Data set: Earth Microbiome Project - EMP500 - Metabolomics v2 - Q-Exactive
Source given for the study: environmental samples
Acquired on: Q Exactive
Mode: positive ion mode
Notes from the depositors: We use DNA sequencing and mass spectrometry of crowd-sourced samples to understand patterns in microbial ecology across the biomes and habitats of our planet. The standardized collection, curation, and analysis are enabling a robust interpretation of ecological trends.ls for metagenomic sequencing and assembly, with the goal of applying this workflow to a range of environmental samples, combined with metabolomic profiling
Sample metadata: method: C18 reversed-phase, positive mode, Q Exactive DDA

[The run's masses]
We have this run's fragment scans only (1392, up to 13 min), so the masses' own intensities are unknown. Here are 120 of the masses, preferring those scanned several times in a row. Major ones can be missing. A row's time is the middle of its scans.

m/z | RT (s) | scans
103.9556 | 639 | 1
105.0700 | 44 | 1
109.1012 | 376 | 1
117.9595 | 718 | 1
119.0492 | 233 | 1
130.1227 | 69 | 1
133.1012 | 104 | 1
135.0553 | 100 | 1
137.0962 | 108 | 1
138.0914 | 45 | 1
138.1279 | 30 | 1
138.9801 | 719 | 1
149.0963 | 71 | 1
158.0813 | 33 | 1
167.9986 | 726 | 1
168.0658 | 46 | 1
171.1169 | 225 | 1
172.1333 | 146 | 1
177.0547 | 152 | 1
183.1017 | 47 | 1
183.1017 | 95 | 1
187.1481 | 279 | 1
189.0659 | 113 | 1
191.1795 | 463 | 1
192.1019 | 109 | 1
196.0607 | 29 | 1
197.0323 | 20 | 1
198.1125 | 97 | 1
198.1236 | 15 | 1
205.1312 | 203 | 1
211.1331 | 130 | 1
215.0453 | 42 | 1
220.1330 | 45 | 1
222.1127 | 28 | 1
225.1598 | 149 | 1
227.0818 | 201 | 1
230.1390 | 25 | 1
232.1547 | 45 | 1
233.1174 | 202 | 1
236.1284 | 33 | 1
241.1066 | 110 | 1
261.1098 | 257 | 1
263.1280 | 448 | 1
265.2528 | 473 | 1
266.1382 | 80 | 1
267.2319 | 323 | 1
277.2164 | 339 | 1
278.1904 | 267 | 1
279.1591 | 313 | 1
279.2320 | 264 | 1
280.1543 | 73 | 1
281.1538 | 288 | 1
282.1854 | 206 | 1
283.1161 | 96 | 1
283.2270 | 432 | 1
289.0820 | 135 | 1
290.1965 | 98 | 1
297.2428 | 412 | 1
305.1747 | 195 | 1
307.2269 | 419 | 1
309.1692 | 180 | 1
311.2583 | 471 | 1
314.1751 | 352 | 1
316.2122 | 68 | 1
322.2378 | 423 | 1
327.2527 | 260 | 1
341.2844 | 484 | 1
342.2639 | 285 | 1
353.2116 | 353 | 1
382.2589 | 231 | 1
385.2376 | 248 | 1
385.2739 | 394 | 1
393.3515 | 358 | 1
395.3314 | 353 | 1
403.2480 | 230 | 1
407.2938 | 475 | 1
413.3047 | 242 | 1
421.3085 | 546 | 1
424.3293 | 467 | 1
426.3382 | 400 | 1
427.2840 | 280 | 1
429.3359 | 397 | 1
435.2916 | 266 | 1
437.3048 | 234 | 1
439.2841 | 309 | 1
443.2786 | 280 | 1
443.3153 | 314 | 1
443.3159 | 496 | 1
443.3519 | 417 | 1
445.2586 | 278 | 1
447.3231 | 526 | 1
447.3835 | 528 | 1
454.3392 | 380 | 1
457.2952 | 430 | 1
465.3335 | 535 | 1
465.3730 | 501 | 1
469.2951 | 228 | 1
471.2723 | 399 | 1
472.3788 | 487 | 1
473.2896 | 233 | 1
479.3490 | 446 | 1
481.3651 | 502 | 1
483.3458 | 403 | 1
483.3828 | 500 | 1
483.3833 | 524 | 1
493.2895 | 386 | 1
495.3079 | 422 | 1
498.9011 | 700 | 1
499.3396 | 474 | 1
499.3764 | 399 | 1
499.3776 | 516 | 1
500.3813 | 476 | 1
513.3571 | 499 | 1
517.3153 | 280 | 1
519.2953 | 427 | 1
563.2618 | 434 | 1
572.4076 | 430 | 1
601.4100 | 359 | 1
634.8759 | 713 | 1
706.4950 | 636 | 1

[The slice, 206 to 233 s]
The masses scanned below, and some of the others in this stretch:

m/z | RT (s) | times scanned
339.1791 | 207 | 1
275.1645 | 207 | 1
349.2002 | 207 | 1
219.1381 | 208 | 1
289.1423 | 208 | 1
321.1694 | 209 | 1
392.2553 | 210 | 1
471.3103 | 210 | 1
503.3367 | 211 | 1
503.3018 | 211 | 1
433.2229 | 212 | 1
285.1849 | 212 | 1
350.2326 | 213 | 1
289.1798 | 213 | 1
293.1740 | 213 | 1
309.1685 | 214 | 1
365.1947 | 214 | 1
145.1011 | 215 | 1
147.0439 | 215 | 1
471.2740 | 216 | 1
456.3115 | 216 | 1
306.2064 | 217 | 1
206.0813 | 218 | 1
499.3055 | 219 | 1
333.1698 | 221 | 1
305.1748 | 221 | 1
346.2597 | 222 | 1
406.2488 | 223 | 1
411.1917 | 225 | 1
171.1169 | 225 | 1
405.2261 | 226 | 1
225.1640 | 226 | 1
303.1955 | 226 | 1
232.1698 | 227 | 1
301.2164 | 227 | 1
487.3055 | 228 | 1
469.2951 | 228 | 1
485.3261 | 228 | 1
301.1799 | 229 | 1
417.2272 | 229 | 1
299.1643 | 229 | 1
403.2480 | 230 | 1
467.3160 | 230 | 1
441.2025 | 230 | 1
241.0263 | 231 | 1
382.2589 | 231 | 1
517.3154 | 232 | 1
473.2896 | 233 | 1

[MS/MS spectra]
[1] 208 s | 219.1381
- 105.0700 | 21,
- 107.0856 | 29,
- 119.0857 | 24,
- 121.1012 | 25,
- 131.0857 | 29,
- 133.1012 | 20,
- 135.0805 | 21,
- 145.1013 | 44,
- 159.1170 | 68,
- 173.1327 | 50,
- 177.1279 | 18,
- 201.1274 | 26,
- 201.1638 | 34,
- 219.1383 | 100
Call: The ion is C14H19O2+.
Annotated peaks:
  105.0700 = C8H9+ (C6H10O2 lost)
  107.0856 = C8H11+ (C6H8O2 lost)
  119.0857 = C9H11+ (C5H8O2 lost)
  135.0805 = C9H11O+ (C5H8O lost)
  177.1279 = C12H17O+ (C2H2O lost)
  201.1274 = C14H17O+ (H2O lost)
  219.1383 = C14H19O2+ (precursor)

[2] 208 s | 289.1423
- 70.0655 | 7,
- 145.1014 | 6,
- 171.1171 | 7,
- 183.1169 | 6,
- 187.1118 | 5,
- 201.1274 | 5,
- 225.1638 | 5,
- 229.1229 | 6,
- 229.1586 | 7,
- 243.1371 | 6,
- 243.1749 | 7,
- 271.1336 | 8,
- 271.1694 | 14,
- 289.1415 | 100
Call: Precursor loses CH2O2 to 243.1371. Small ions: 70.0655 C4H8N+. Commonly read as 70.0655 (proline immonium), though other structures fit. No formula scored well. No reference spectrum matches.

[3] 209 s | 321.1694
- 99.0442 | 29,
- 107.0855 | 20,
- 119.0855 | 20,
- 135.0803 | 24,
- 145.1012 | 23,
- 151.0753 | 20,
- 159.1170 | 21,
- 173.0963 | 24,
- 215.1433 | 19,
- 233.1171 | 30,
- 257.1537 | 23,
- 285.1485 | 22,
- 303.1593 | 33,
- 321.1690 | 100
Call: The ion is C18H25O5+.
Annotated peaks:
  99.0442 = C5H7O2+
  107.0855 = C8H11+
  119.0855 = C9H11+
  135.0803 = C9H11O+ (C9H14O4 lost)
  151.0753 = C9H11O2+ (C9H14O3 lost)
  173.0963 = C12H13O+ (C6H12O4 lost)
  215.1433 = C15H19O+ (C3H6O4 lost)
  233.1171 = C14H17O3+ (C4H8O2 lost)
  257.1537 = C17H21O2+ (CH2O2 + H2O lost)
  285.1485 = C18H21O3+ (2 H2O lost)
  303.1593 = C18H23O4+ (H2O lost)
  321.1690 = C18H25O5+ (precursor)

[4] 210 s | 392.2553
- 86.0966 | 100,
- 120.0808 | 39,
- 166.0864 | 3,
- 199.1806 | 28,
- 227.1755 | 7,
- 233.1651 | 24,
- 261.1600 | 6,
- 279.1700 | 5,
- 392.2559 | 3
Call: Ion C21H34N3O4+, likely [M+H]+ of C21H33N3O4; structure open.
Annotated peaks:
  86.0966 = C5H12N+
  120.0808 = C8H10N+
  199.1806 = C11H23N2O+ (C10H11NO3 lost)
  227.1755 = C12H23N2O2+ (C9H11NO2 lost)
  233.1651 = C14H21N2O+ (C7H13NO3 lost)
  261.1600 = C15H21N2O2+ (C6H13NO2 lost)
  279.1700 = C15H23N2O3+ (C6H11NO lost)
  392.2559 = C21H34N3O4+ (precursor)
Candidates for C21H33N3O4 [M+H]+, with the chance of each:
  Leu-Leu-Phe, CC(C)CC(N)C(=O)NC(CC(C)C)C(=O)NC(Cc1ccccc1)C(=O)O, p=0.14
  Ile-Leu-Phe, CCC(C)C(N)C(=O)NC(CC(C)C)C(=O)NC(Cc1ccccc1)C(=O)O, p=0.05
  Ile-Ile-Phe, CCC(C)C(N)C(=O)NC(C(=O)NC(Cc1ccccc1)C(=O)O)C(C)CC, p=0.04
  Leu-Ile-Phe, CCC(C)C(NC(=O)C(N)CC(C)C)C(=O)NC(Cc1ccccc1)C(=O)O, p=0.03
  other, p=0.74

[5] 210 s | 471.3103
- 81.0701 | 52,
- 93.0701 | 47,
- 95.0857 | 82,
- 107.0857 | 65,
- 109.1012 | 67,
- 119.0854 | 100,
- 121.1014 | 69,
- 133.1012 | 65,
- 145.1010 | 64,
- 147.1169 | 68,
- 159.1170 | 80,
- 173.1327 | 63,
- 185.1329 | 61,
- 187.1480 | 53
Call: Ion formula probably C29H43O5+.
Annotated peaks:
  81.0701 = C6H9+
  93.0701 = C7H9+
  95.0857 = C7H11+
  107.0857 = C8H11+
  109.1012 = C8H13+
  119.0854 = C9H11+
  185.1329 = C14H17+

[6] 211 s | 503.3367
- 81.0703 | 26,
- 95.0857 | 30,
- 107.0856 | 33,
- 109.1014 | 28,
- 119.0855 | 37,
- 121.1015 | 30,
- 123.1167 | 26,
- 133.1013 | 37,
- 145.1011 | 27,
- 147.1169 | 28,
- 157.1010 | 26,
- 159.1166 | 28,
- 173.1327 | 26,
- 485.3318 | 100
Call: Ion C30H47O6+, likely [M+H]+ of C30H46O6; structure open.
Annotated peaks:
  81.0703 = C6H9+
  95.0857 = C7H11+
  107.0856 = C8H11+
  109.1014 = C8H13+
  119.0855 = C9H11+

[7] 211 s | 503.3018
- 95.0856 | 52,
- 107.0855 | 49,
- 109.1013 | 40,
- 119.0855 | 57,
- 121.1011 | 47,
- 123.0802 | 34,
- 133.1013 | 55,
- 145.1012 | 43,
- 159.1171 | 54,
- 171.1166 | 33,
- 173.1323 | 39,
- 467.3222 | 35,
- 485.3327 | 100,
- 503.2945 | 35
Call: Ion formula probably C29H43O7+.
Annotated peaks:
  95.0856 = C7H11+
  107.0855 = C8H11+
  109.1013 = C8H13+
  119.0855 = C9H11+
  123.0802 = C8H11O+

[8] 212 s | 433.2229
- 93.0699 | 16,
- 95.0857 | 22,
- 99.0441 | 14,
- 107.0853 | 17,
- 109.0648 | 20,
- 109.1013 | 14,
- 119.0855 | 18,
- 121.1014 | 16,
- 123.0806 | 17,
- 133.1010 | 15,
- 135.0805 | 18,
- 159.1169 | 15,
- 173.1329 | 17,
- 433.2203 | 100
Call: Ion formula probably C24H33O7+.
Annotated peaks:
  93.0699 = C7H9+
  95.0857 = C7H11+
  99.0441 = C5H7O2+
  107.0853 = C8H11+
  109.0648 = C7H9O+
  109.1013 = C8H13+
  119.0855 = C9H11+
  123.0806 = C8H11O+
  135.0805 = C9H11O+
  433.2203 = C24H33O7+ (precursor)

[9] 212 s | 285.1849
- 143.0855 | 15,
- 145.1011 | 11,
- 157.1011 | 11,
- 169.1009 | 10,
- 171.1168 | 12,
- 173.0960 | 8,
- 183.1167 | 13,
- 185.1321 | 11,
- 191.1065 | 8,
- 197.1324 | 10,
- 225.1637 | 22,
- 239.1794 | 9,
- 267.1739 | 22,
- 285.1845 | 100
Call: The ion is C19H25O2+.
Annotated peaks:
  143.0855 = C11H11+ (C8H14O2 lost)
  169.1009 = C13H13+ (C6H12O2 lost)
  173.0960 = C12H13O+ (C7H12O lost)
  183.1167 = C14H15+ (C5H10O2 lost)
  185.1321 = C14H17+ (C5H8O2 lost)
  191.1065 = C12H15O2+ (C7H10 lost)
  197.1324 = C15H17+ (C4H8O2 lost)
  225.1637 = C17H21+ (C2H4O2 lost)
  239.1794 = C18H23+ (CH2O2 lost)
  267.1739 = C19H23O+ (H2O lost)
  285.1845 = C19H25O2+ (precursor)

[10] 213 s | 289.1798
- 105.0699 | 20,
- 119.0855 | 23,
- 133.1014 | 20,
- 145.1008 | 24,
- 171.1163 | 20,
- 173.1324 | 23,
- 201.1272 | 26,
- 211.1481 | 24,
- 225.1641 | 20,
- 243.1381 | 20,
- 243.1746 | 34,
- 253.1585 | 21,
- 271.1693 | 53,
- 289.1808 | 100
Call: The ion is C18H25O3+.
Annotated peaks:
  105.0699 = C8H9+ (C10H16O3 lost)
  119.0855 = C9H11+ (C9H14O3 lost)
  201.1272 = C14H17O+ (C4H8O2 lost)
  211.1481 = C16H19+ (C2H6O3 lost)
  225.1641 = C17H21+ (CH2O2 + H2O lost)
  243.1381 = C16H19O2+ (C2H6O lost)
  243.1746 = C17H23O+ (CH2O2 lost)
  253.1585 = C18H21O+ (2 H2O lost)
  271.1693 = C18H23O2+ (H2O lost)
  289.1808 = C18H25O3+ (precursor)

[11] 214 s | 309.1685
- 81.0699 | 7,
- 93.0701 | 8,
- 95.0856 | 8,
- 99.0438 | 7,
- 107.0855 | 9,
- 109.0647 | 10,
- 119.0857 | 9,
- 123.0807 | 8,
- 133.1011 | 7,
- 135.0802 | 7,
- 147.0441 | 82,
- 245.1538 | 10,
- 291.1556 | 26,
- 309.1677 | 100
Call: Small ions: 135.0802 C9H11O+, 123.0807 C8H11O+, 119.0857 C9H11+, 109.0647 C7H9O+, 107.0855 C8H11+, 99.0438 C5H7O2+, 95.0856 C7H11+, 93.0701 C7H9+, 81.0699 C6H9+. No formula scored well. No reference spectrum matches.

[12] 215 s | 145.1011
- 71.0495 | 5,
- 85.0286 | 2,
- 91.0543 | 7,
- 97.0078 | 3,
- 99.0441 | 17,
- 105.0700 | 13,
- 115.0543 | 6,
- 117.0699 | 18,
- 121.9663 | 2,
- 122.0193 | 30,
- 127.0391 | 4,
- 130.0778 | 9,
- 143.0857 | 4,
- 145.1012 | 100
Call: Ion formula probably C11H13+.

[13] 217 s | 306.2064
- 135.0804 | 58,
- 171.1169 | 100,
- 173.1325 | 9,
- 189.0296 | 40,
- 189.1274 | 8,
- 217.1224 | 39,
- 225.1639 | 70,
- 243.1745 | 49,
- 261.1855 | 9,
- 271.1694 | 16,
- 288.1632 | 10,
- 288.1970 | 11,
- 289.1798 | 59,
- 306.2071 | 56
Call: The ion is C18H28NO3+.
Annotated peaks:
  135.0804 = C9H11O+ (C9H17NO2 lost)
  189.1274 = C13H17O+ (C5H11NO2 lost)
  217.1224 = C14H17O2+ (C4H11NO lost)
  225.1639 = C17H21+
  243.1745 = C17H23O+ (CH5NO2 lost)
  261.1855 = C17H25O2+ (CH3NO lost)
  271.1694 = C18H23O2+ (H2O + NH3 lost)
  288.1970 = C18H26NO2+ (H2O lost)
  289.1798 = C18H25O3+ (NH3 lost)
  306.2071 = C18H28NO3+ (precursor)

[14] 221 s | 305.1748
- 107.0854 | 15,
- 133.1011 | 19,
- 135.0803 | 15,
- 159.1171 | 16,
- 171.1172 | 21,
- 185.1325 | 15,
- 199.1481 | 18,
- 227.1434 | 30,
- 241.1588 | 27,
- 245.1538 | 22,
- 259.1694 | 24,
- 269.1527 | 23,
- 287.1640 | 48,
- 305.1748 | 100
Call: The ion is C18H25O4+.
Annotated peaks:
  107.0854 = C8H11+ (C10H14O4 lost)
  135.0803 = C9H11O+ (C9H14O3 lost)
  185.1325 = C14H17+ (C4H8O4 lost)
  199.1481 = C15H19+ (C3H6O4 lost)
  227.1434 = C16H19O+ (C2H6O3 lost)
  241.1588 = C17H21O+ (CH2O2 + H2O lost)
  245.1538 = C16H21O2+ (C2H4O2 lost)
  259.1694 = C17H23O2+ (CH2O2 lost)
  287.1640 = C18H23O3+ (H2O lost)
  305.1748 = C18H25O4+ (precursor)

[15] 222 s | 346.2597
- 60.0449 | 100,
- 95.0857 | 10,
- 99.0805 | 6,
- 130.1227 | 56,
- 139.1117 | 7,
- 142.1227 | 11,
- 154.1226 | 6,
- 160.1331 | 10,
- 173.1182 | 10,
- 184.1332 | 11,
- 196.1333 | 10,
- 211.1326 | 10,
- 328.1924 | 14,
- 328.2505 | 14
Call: Ion C18H36NO5+, likely [M+H]+ of C18H35NO5; structure open. A better scan would help confirm this.
Annotated peaks:
  60.0449 = C2H6NO+
  95.0857 = C7H11+
  99.0805 = C6H11O+
  130.1227 = C7H16NO+
  139.1117 = C9H15O+
  142.1227 = C8H16NO+
  154.1226 = C9H16NO+ (C9H20O4 lost)
  160.1331 = C8H18NO2+ (C10H18O3 lost)
  184.1332 = C10H18NO2+ (C8H18O3 lost)
Candidates for C18H35NO5 [M+H]+, with the chance of each:
  Broussonetine D, O=C(CCCCO)CCCCCCCCC1NC(CO)C(O)C1O, p=0.06
  Broussonetine C, O=C(CCCO)CCCCCCCCCC1NC(CO)C(O)C1O, p=0.05
  other, p=0.89

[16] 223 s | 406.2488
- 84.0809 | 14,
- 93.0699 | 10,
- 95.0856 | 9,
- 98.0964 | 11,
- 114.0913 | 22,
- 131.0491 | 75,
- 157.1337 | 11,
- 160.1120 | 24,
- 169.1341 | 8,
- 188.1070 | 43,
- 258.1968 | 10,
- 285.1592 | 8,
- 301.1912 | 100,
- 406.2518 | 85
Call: Formula candidates: C25H32N3O2+ 0.76. If right, neutral C25H31N3O2, [M+H]+. Assuming C25H32N3O2+: assigned product ions: 301.1912 C18H25N2O2+, 285.1592 C17H21N2O2+, 258.1968 C16H24N3+, 188.1070 C12H14NO+, 169.1341 C9H17N2O+, 160.1120 C11H14N+, 157.1337 C8H17N2O+, 131.0491 C9H7O+, 114.0913 C6H12NO+, 98.0964 C6H12N+, 95.0856 C7H11+, 93.0699 C7H9+, 84.0809 C5H10N+. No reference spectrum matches.

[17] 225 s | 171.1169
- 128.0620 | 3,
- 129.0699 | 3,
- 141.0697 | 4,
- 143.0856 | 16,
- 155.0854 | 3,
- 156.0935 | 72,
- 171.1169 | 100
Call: The ion is C13H15+.
Annotated peaks:
  129.0699 = C10H9+ (C3H6 lost)
  141.0697 = C11H9+ (C2H6 lost)
  143.0856 = C11H11+ (C2H4 lost)
  155.0854 = C12H11+ (CH4 lost)
  156.0935 = C12H12+•

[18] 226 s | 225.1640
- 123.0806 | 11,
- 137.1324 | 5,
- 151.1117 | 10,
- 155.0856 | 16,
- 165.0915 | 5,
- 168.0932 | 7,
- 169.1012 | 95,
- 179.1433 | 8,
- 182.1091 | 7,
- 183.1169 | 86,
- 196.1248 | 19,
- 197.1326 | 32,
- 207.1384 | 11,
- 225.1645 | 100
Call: The ion is C17H21+.
Annotated peaks:
  137.1324 = C10H17+ (C7H4 lost)
  155.0856 = C12H11+ (C5H10 lost)
  169.1012 = C13H13+ (C4H8 lost)
  183.1169 = C14H15+ (C3H6 lost)
  196.1248 = C15H16+•
  197.1326 = C15H17+ (C2H4 lost)
  225.1645 = C17H21+ (precursor)

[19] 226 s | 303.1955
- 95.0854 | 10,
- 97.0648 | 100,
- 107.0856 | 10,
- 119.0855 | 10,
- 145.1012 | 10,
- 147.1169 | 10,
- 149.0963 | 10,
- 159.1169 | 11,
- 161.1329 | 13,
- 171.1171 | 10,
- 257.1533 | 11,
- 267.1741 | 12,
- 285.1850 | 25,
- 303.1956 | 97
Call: Ion C19H27O3+, likely [M+H]+ of C19H26O3; structure open. Class: Steroids and steroid derivatives.
Annotated peaks:
  95.0854 = C7H11+
  97.0648 = C6H9O+
  107.0856 = C8H11+ (C11H16O3 lost)
  119.0855 = C9H11+ (C10H16O3 lost)
  149.0963 = C10H13O+ (C9H14O2 lost)
  257.1533 = C17H21O2+ (C2H6O lost)
  267.1741 = C19H23O+ (2 H2O lost)
  285.1850 = C19H25O2+ (H2O lost)
  303.1956 = C19H27O3+ (precursor)

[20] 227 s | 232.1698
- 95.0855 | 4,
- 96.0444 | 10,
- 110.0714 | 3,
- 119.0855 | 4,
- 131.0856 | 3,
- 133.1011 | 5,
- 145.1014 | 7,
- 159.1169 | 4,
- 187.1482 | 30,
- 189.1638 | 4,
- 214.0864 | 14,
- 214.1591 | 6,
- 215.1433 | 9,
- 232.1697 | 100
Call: The ion is C15H22NO+.
Annotated peaks:
  95.0855 = C7H11+ (C8H11NO lost)
  96.0444 = C5H6NO+ (C10H16 lost)
  119.0855 = C9H11+ (C6H11NO lost)
  189.1638 = C14H21+ (HNCO lost)
  214.1591 = C15H20N+ (H2O lost)
  215.1433 = C15H19O+ (NH3 lost)
  232.1697 = C15H22NO+ (precursor)

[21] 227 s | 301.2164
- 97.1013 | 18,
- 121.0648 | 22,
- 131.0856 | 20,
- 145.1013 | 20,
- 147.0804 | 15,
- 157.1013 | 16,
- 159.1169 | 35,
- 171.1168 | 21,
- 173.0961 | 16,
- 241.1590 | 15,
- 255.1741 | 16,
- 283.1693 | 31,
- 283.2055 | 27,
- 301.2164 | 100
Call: The ion is C20H29O2+.
Annotated peaks:
  97.1013 = C7H13+
  121.0648 = C8H9O+ (C12H20O lost)
  147.0804 = C10H11O+ (C10H18O lost)
  173.0961 = C12H13O+ (C8H16O lost)
  241.1590 = C17H21O+ (C3H8O lost)
  255.1741 = C18H23O+ (C2H6O lost)
  283.2055 = C20H27O+ (H2O lost)
  301.2164 = C20H29O2+ (precursor)

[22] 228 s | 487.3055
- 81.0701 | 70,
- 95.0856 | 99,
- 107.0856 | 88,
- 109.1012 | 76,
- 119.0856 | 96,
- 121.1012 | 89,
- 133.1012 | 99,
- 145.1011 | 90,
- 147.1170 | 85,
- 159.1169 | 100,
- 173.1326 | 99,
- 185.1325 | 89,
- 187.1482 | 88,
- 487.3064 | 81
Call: The ion is C29H43O6+.
Annotated peaks:
  81.0701 = C6H9+
  95.0856 = C7H11+
  107.0856 = C8H11+
  109.1012 = C8H13+
  119.0856 = C9H11+
  185.1325 = C14H17+
  487.3064 = C29H43O6+ (precursor)

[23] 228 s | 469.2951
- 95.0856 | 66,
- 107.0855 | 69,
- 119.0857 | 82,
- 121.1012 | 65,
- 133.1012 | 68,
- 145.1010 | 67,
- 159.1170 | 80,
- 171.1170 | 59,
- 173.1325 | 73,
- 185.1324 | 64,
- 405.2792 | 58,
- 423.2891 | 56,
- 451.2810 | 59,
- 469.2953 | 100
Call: The ion is C29H41O5+.
Annotated peaks:
  95.0856 = C7H11+
  107.0855 = C8H11+
  119.0857 = C9H11+
  185.1324 = C14H17+
  405.2792 = C28H37O2+ (CH2O2 + H2O lost)
  423.2891 = C28H39O3+ (CH2O2 lost)
  469.2953 = C29H41O5+ (precursor)

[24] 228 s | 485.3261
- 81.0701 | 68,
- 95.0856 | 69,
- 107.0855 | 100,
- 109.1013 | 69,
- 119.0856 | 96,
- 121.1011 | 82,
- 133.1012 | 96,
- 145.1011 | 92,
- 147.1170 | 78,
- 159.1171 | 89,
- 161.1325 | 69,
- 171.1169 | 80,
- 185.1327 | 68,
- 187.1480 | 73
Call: The ion is C30H45O5+. Class: Prenol lipids.
Annotated peaks:
  81.0701 = C6H9+
  95.0856 = C7H11+
  107.0855 = C8H11+
  109.1013 = C8H13+
  119.0856 = C9H11+
  185.1327 = C14H17+

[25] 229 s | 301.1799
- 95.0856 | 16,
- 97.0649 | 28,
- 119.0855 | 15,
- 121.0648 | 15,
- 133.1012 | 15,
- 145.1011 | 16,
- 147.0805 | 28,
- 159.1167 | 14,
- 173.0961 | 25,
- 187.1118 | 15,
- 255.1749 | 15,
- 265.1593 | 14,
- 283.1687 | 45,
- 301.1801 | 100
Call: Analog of Testololactone (CC12CCC3C(CC=C4CC(=O)CCC43C)C1CCC(=O)O2); mass difference -2.0157, -H2. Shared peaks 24, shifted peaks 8. So [M+H]+ of C19H24O3. Treat the relationship as a lead only.
Annotated peaks:
  95.0856 = C7H11+
  97.0649 = C6H9O+
  119.0855 = C9H11+ (C10H14O3 lost)
  121.0648 = C8H9O+ (C11H16O2 lost)
  147.0805 = C10H11O+ (C9H14O2 lost)
  173.0961 = C12H13O+ (C7H12O2 lost)
  187.1118 = C13H15O+ (C6H10O2 lost)
  265.1593 = C19H21O+ (2 H2O lost)
  283.1687 = C19H23O2+ (H2O lost)
  301.1801 = C19H25O3+ (precursor)

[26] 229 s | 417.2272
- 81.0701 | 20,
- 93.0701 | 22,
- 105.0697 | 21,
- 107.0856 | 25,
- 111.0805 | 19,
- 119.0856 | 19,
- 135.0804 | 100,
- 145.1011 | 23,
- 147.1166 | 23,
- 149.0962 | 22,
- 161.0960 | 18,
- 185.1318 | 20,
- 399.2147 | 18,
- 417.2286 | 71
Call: The ion is C24H33O6+.
Annotated peaks:
  81.0701 = C6H9+
  93.0701 = C7H9+
  105.0697 = C8H9+
  107.0856 = C8H11+
  111.0805 = C7H11O+
  119.0856 = C9H11+
  135.0804 = C9H11O+
  149.0962 = C10H13O+
  161.0960 = C11H13O+
  185.1318 = C14H17+
  417.2286 = C24H33O6+ (precursor)

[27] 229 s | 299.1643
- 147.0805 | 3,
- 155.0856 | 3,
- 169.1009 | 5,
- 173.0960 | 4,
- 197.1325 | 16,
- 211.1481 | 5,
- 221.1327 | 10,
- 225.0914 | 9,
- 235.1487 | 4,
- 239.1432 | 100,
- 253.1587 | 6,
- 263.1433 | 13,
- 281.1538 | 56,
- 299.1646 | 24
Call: The ion is C19H23O3+.
Annotated peaks:
  169.1009 = C13H13+ (C6H10O3 lost)
  197.1325 = C15H17+ (C4H6O3 lost)
  211.1481 = C16H19+ (C3H4O3 lost)
  221.1327 = C17H17+ (C2H6O3 lost)
  225.0914 = C15H13O2+ (C4H10O lost)
  239.1432 = C17H19O+ (C2H4O2 lost)
  253.1587 = C18H21O+ (CH2O2 lost)
  263.1433 = C19H19O+ (2 H2O lost)
  281.1538 = C19H21O2+ (H2O lost)
  299.1646 = C19H23O3+ (precursor)

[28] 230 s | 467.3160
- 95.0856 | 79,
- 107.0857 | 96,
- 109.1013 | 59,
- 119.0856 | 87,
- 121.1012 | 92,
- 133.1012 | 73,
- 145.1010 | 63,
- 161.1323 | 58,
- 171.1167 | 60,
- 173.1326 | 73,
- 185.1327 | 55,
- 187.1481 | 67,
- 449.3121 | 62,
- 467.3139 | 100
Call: Level 3: related to the [M+H-H2O]+ ion of enoxolone, CC1(C(=O)O)CCC2(C)CCC3(C)C(=CC(=O)C4C5(C)CCC(O)C(C)(C)C5CCC43C)C2C1, with +O -H2 (+13.9793 Da). (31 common, 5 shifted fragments) Ion formula C30H43O4+. Probably CH2 oxidized to a carbonyl; the site is not known. The scaffold is a hypothesis.
Annotated peaks:
  95.0856 = C7H11+
  107.0857 = C8H11+
  109.1013 = C8H13+
  119.0856 = C9H11+
  185.1327 = C14H17+
  467.3139 = C30H43O4+ (precursor)

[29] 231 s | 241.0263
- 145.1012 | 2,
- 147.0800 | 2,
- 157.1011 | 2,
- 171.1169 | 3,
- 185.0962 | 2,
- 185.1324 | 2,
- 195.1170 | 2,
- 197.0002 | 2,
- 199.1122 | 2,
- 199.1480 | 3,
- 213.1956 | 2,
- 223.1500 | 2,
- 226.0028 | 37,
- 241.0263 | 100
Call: No formula scored well. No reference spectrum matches.

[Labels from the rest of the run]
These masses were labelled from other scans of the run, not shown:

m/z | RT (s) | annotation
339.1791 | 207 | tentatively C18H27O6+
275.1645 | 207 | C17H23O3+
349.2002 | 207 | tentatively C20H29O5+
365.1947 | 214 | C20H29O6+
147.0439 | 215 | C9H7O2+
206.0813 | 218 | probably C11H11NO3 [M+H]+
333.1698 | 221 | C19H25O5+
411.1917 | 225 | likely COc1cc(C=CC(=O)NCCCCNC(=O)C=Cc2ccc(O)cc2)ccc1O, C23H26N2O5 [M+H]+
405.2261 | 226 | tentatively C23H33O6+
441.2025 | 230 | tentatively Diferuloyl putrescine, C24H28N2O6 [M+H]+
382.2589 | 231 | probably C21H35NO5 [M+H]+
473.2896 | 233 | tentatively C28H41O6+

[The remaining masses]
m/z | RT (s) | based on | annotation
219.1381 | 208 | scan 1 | C14H19O2+
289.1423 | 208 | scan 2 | unknown
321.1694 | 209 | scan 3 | C18H25O5+
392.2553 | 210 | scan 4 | probably C21H33N3O4 [M+H]+
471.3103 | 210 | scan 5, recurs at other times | tentatively C29H43O5+ (perhaps background, or a peak's tail)
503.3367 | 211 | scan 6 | probably C30H46O6 [M+H]+
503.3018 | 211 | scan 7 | tentatively C29H43O7+
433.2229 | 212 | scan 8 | tentatively C24H33O7+
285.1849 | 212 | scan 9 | C19H25O2+
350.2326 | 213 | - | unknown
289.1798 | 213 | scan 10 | C18H25O3+
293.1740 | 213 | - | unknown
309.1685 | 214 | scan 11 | unknown
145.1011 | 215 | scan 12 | tentatively C11H13+
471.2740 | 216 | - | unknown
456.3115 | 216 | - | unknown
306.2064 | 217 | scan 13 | C18H28NO3+
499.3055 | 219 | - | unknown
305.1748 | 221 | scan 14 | C18H25O4+
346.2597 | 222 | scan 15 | probably C18H35NO5 [M+H]+
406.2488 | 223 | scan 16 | unknown
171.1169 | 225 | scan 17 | C13H15+
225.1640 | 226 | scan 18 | C17H21+
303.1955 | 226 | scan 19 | probably C19H26O3 [M+H]+
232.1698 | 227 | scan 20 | C15H22NO+
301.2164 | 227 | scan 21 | C20H29O2+
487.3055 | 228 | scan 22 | C29H43O6+
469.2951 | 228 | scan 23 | C29H41O5+
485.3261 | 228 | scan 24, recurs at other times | C30H45O5+ (perhaps background, or a peak's tail)
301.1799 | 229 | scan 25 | probably C19H24O3 [M+H]+
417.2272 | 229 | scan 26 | C24H33O6+
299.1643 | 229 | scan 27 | C19H23O3+
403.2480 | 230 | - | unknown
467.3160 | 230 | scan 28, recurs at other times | C30H43O4+ (perhaps background, or a peak's tail)
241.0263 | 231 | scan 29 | unknown
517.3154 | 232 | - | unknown